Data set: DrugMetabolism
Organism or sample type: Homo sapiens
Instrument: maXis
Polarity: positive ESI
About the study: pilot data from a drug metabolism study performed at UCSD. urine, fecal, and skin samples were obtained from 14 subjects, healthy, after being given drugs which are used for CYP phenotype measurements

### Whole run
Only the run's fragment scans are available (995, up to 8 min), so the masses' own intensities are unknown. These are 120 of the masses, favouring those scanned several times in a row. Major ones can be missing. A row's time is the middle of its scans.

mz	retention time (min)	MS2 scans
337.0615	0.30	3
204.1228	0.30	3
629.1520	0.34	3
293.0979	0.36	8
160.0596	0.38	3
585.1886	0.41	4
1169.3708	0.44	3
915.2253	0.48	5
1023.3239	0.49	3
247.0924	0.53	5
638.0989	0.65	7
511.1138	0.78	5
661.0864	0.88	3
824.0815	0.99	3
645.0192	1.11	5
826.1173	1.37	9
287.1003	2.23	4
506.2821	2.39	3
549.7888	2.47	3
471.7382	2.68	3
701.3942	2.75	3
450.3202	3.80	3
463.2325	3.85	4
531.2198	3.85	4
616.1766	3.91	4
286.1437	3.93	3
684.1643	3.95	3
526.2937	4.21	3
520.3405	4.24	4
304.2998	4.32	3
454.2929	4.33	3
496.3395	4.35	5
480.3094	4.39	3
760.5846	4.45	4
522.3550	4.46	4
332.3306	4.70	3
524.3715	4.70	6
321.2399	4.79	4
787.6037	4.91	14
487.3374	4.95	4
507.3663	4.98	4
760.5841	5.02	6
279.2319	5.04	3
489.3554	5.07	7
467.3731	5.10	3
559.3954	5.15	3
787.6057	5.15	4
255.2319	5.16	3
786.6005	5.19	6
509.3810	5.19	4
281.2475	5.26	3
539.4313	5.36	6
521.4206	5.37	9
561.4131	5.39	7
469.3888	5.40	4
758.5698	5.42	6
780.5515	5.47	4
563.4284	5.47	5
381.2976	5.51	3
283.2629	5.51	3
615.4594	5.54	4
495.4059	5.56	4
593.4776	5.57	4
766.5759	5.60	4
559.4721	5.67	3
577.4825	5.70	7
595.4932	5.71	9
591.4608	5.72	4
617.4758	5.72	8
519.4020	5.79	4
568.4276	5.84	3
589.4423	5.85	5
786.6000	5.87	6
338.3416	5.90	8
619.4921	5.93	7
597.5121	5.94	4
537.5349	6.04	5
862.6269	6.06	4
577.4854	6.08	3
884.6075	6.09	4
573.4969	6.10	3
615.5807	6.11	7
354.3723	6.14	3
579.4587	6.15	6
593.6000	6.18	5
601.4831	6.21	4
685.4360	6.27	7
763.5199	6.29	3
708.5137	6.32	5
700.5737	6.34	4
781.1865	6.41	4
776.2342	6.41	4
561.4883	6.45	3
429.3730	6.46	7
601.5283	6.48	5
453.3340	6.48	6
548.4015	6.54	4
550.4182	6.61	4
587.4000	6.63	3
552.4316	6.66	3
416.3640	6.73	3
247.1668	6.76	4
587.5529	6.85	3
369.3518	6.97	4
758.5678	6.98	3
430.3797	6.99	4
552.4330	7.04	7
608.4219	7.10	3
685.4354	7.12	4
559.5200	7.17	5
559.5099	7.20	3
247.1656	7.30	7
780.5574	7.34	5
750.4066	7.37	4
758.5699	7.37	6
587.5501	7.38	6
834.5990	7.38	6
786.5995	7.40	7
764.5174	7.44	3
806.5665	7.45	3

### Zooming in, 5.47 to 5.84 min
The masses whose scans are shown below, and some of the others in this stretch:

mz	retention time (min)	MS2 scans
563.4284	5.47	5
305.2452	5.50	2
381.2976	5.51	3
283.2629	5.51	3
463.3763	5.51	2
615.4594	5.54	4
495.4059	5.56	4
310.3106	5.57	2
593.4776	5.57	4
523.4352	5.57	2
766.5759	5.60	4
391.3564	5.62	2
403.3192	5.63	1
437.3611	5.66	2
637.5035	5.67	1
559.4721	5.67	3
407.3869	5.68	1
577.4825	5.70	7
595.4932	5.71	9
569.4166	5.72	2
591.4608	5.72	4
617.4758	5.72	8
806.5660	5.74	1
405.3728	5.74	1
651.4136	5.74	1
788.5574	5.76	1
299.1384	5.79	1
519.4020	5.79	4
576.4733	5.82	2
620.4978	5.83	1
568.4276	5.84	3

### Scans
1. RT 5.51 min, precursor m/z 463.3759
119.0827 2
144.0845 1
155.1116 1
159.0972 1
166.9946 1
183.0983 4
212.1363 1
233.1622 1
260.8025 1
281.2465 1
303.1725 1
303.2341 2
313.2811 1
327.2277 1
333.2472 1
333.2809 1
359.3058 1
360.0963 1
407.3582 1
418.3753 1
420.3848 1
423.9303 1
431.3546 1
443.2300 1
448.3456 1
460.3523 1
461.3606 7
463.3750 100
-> Ion formula probably C29H51O4+. This scan alone may not settle the call.

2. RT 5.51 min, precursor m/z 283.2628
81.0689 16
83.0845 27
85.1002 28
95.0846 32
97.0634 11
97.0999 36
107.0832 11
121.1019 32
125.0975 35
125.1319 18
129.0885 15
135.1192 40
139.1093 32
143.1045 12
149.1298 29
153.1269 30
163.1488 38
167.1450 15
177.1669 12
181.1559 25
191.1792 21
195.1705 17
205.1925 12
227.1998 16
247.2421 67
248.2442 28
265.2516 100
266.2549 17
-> The ion is C18H35O2+.
Fragment ions: 265.2516 = C18H33O+ loss of H2O | 247.2421 = C18H31+ loss of 2 H2O | 227.1998 = C14H27O2+ loss of C4H8 | 205.1925 = C15H25+ | 153.1269 = C10H17O+ | 143.1045 = C8H15O2+ | 125.1319 = C9H17+ | 121.1019 = C9H13+ | 97.0999 = C7H13+ | 97.0634 = C6H9O+ | 95.0846 = C7H11+ | 85.1002 = C6H13+ | 83.0845 = C6H11+ | 81.0689 = C6H9+

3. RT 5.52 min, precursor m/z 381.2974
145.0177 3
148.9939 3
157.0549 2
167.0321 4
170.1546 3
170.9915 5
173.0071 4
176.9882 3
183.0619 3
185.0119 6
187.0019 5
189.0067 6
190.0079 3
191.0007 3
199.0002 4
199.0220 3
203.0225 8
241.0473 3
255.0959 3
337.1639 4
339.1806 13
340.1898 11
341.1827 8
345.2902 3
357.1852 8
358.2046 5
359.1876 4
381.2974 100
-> The ion is C21H42NaO4+. Another ion of the same compound would help confirm this.

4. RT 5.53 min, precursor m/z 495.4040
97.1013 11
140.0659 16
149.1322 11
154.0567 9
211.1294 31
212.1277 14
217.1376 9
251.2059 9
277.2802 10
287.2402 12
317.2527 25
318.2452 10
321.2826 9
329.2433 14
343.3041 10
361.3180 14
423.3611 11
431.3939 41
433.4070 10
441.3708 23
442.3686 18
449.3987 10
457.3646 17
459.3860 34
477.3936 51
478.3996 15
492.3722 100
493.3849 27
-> Ion formula probably C30H55O5+. Some main peaks are unassigned, so the spectrum may be mixed.

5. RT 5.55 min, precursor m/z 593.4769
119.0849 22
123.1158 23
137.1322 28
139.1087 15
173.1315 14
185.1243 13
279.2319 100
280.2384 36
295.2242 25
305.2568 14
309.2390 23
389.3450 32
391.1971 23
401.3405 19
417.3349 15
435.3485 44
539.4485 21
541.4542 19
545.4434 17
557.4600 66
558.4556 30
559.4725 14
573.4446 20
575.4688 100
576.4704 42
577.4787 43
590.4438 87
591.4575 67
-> The ion is C36H65O6+. This scan alone may not settle the call.
Fragment ions: 575.4688 = C36H63O5+ loss of H2O | 557.4600 = C36H61O4+ loss of 2 H2O | 539.4485 = C36H59O3+ loss of 3 H2O | 435.3485 = C27H47O4+ | 417.3349 = C27H45O3+ | 401.3405 = C27H45O2+ | 309.2390 = C19H33O3+ | 295.2242 = C18H31O3+ | 279.2319 = C18H31O2+ | 173.1315 = C13H17+ | 137.1322 = C10H17+ | 123.1158 = C9H15+ | 119.0849 = C9H11+

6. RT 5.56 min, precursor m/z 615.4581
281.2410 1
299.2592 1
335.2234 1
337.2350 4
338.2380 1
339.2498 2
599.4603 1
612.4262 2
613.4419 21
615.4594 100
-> Likely formula C36H64O6 ([M+Na]+, ion C36H64NaO6+).

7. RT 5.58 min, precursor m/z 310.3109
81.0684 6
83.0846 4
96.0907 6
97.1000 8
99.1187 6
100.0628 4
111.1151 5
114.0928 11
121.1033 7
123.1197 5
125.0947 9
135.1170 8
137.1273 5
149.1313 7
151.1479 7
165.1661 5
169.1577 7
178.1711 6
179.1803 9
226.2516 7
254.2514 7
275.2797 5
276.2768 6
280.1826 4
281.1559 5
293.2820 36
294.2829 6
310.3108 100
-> Ion formula probably C20H40NO+.
Fragment ions: 310.3108 = C20H40NO+ (precursor) | 293.2820 = C20H37O+ loss of NH3 | 226.2516 = C15H32N+ loss of C5H8O | 179.1803 = C13H23+ | 169.1577 = C11H21O+ | 151.1479 = C11H19+ | 149.1313 = C11H17+ | 135.1170 = C10H15+ | 125.0947 = C8H13O+ | 111.1151 = C8H15+ | 97.1000 = C7H13+ | 83.0846 = C6H11+ | 81.0684 = C6H9+

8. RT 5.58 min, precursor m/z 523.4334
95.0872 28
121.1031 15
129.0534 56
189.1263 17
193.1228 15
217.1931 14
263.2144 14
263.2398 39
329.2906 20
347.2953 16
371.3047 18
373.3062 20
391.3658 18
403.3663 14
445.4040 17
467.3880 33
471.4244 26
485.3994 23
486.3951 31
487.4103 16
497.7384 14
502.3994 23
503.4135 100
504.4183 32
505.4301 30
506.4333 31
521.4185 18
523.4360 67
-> Ion formula probably C32H59O5+. This scan alone may not settle the call.

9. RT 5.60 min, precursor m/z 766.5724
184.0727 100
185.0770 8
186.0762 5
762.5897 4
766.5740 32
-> [M+H]+ of PC O-36:5, C44H80NO7P (rule-based lipid annotation).
Fragment ions: 766.5740 = C44H81NO7P+ (precursor) | 184.0727 = C5H15NO4P+

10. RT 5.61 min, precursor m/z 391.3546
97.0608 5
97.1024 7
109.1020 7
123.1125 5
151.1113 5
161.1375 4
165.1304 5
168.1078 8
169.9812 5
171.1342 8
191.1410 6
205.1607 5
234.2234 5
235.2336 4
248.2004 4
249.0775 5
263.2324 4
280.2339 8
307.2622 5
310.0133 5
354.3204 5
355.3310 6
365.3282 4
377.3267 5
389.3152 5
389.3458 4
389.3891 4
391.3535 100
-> Ion formula probably C26H47O2+. This scan alone may not settle the call.

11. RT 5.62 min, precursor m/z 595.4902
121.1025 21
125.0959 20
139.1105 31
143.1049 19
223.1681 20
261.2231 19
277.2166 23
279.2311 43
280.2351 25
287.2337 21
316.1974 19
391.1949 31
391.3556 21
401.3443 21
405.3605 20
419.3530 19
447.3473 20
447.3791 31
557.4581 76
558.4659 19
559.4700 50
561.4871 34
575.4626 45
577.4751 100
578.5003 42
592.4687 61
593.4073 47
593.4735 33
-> Ion formula probably C36H67O6+. This scan alone may not settle the call.

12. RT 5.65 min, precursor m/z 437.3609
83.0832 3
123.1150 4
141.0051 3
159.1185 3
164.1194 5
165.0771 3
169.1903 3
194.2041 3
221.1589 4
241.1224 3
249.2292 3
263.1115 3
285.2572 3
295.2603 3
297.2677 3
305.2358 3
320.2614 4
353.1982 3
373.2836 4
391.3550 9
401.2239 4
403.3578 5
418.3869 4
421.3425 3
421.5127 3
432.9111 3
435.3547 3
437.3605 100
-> Mass differences fit CH2O2 to 391.3550. No confident formula. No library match.

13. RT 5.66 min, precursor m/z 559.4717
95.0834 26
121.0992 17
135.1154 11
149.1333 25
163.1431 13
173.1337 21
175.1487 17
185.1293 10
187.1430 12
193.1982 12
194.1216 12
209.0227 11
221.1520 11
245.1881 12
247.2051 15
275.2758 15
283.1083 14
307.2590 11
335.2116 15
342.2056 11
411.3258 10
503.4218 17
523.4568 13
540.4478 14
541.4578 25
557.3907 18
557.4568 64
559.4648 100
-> Ion formula probably C36H63O4+.

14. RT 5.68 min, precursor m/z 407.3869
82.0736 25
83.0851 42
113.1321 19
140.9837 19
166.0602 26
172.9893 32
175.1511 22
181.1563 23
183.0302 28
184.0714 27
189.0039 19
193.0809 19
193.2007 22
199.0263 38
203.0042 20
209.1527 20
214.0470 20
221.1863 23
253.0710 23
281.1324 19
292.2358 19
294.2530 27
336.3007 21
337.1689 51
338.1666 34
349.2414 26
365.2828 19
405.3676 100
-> By mass alone: 113.1321 C8H17+, 83.0851 C6H11+. No confident formula. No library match.

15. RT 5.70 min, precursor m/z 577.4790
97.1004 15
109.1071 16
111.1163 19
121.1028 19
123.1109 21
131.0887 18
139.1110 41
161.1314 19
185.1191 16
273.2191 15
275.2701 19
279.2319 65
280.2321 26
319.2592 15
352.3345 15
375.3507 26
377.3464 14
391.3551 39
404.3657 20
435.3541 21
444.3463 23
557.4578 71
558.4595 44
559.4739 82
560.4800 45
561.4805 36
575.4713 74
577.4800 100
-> Ion formula probably C36H65O5+. This scan alone may not settle the call.

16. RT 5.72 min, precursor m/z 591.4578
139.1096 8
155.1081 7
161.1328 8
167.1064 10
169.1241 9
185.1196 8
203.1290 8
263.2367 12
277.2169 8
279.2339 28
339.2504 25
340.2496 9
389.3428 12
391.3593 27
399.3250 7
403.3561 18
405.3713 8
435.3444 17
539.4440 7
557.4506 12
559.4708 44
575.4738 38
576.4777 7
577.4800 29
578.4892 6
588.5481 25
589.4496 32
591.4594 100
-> Ion formula probably C36H63O6+. This scan alone may not settle the call.

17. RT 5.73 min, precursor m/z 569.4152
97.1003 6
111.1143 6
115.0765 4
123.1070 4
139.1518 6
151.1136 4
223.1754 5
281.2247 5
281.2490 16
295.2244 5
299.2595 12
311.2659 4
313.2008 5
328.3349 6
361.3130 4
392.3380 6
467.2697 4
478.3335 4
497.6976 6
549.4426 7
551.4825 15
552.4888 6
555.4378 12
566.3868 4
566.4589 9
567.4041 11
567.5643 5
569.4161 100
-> By mass alone: 115.0765 C6H11O2+, 97.1003 C7H13+. No confident formula. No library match.

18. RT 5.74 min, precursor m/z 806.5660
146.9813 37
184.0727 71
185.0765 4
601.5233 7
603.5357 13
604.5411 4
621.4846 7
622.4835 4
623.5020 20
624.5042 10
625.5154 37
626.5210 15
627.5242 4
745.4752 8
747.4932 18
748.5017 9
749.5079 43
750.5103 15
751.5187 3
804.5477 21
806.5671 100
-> Tentatively the lipid PC 38:6 (C46H80NO8P, [M+H]+).
Fragment ions: 806.5671 = C46H81NO8P+ (precursor) | 751.5187 = C43H76O8P+ loss of C3H5N | 749.5079 = C43H74O8P+ loss of C3H7N | 747.4932 = C43H72O8P+ loss of C3H9N | 603.5357 = C39H71O4+ | 184.0727 = C5H15NO4P+

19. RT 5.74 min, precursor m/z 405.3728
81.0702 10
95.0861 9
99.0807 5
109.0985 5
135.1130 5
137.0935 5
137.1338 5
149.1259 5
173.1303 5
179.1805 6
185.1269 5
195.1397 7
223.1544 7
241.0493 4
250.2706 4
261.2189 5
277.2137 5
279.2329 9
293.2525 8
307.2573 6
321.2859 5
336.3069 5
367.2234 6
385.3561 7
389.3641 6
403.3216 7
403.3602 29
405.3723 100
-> Ion formula probably C27H49O2+. May be an in-source fragment.

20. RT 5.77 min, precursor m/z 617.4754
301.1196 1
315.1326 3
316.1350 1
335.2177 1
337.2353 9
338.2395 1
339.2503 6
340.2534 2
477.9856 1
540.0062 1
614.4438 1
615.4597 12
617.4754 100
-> Likely formula C36H66O6 ([M+Na]+, ion C36H66NaO6+).

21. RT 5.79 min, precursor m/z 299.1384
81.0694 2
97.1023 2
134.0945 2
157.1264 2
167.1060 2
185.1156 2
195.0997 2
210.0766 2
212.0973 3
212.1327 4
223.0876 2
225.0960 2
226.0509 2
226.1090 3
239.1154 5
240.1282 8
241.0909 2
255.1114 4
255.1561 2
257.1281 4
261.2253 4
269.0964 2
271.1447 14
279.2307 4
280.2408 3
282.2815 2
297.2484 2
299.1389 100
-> Ion formula probably C17H19N2O3+.
Possible structures for C17H18N2O3 [M+H]+ (probability): C=CNc1ccc(-c2ccc(NC=O)c(OC)c2)cc1OC, p=15% | something else, p=85%
Fragment ions: 299.1389 = C17H19N2O3+ (precursor) | 271.1447 = C16H19N2O2+ loss of CO | 257.1281 = C15H17N2O2+ loss of C2H2O | 255.1114 = C15H15N2O2+ loss of C2H4O | 239.1154 = C15H15N2O+ loss of C2H4O2 | 226.0509 = C13H8NO3+ loss of C4H11N | 223.0876 = C14H11N2O+ loss of C3H8O2 | 195.0997 = C11H15O3+ | 167.1060 = C10H15O2+ | 134.0945 = C9H12N+ | 97.1023 = C7H13+ | 81.0694 = C6H9+

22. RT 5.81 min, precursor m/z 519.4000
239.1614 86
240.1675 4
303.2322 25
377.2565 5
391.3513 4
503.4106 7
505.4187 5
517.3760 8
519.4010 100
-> Ion formula probably C32H55O5+. This scan alone may not settle the call.
Fragment ions: 519.4010 = C32H55O5+ (precursor) | 391.3513 = C26H47O2+ | 303.2322 = C20H31O2+ | 239.1614 = C14H23O3+

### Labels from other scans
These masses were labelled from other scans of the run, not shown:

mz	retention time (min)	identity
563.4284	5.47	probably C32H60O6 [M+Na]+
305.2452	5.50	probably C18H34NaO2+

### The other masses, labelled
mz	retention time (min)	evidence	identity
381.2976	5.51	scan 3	probably C21H42NaO4+
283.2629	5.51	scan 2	C18H35O2+
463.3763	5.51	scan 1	tentatively C29H51O4+
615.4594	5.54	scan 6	probably C36H64O6 [M+Na]+
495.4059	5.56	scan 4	tentatively C30H55O5+ (the spectrum may be mixed)
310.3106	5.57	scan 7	tentatively C20H40NO+
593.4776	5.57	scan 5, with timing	probably [M+H]+ of the molecule that gives 615.4594 (C36H64O6)
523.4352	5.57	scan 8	tentatively C32H59O5+
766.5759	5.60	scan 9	PC O-36:5, C44H80NO7P [M+H]+
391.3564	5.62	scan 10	tentatively C26H47O2+
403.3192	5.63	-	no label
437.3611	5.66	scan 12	no label
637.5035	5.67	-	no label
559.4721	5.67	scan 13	tentatively C36H63O4+
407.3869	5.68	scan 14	no label
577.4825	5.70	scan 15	tentatively C36H65O5+
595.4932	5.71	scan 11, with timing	probably [M+H]+ of the molecule that gives 617.4758 (C36H66O6)
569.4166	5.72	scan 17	no label
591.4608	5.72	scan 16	tentatively C36H63O6+
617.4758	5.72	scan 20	probably C36H66O6 [M+Na]+
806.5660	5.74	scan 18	tentatively PC 38:6, C46H80NO8P [M+H]+
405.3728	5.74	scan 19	tentatively C27H49O2+
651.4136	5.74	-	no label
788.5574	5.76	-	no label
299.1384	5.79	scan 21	tentatively C17H19N2O3+
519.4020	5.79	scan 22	tentatively C32H55O5+
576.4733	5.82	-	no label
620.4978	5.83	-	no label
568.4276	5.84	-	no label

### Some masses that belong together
- At 5.54 min, 2 masses probably come from one molecule, C36H64O6: 615.4594 [M+Na]+ and 593.4776 [M+H]+.
- At 5.72 min, 2 masses probably come from one molecule, C36H66O6: 617.4758 [M+Na]+ and 595.4932 [M+H]+.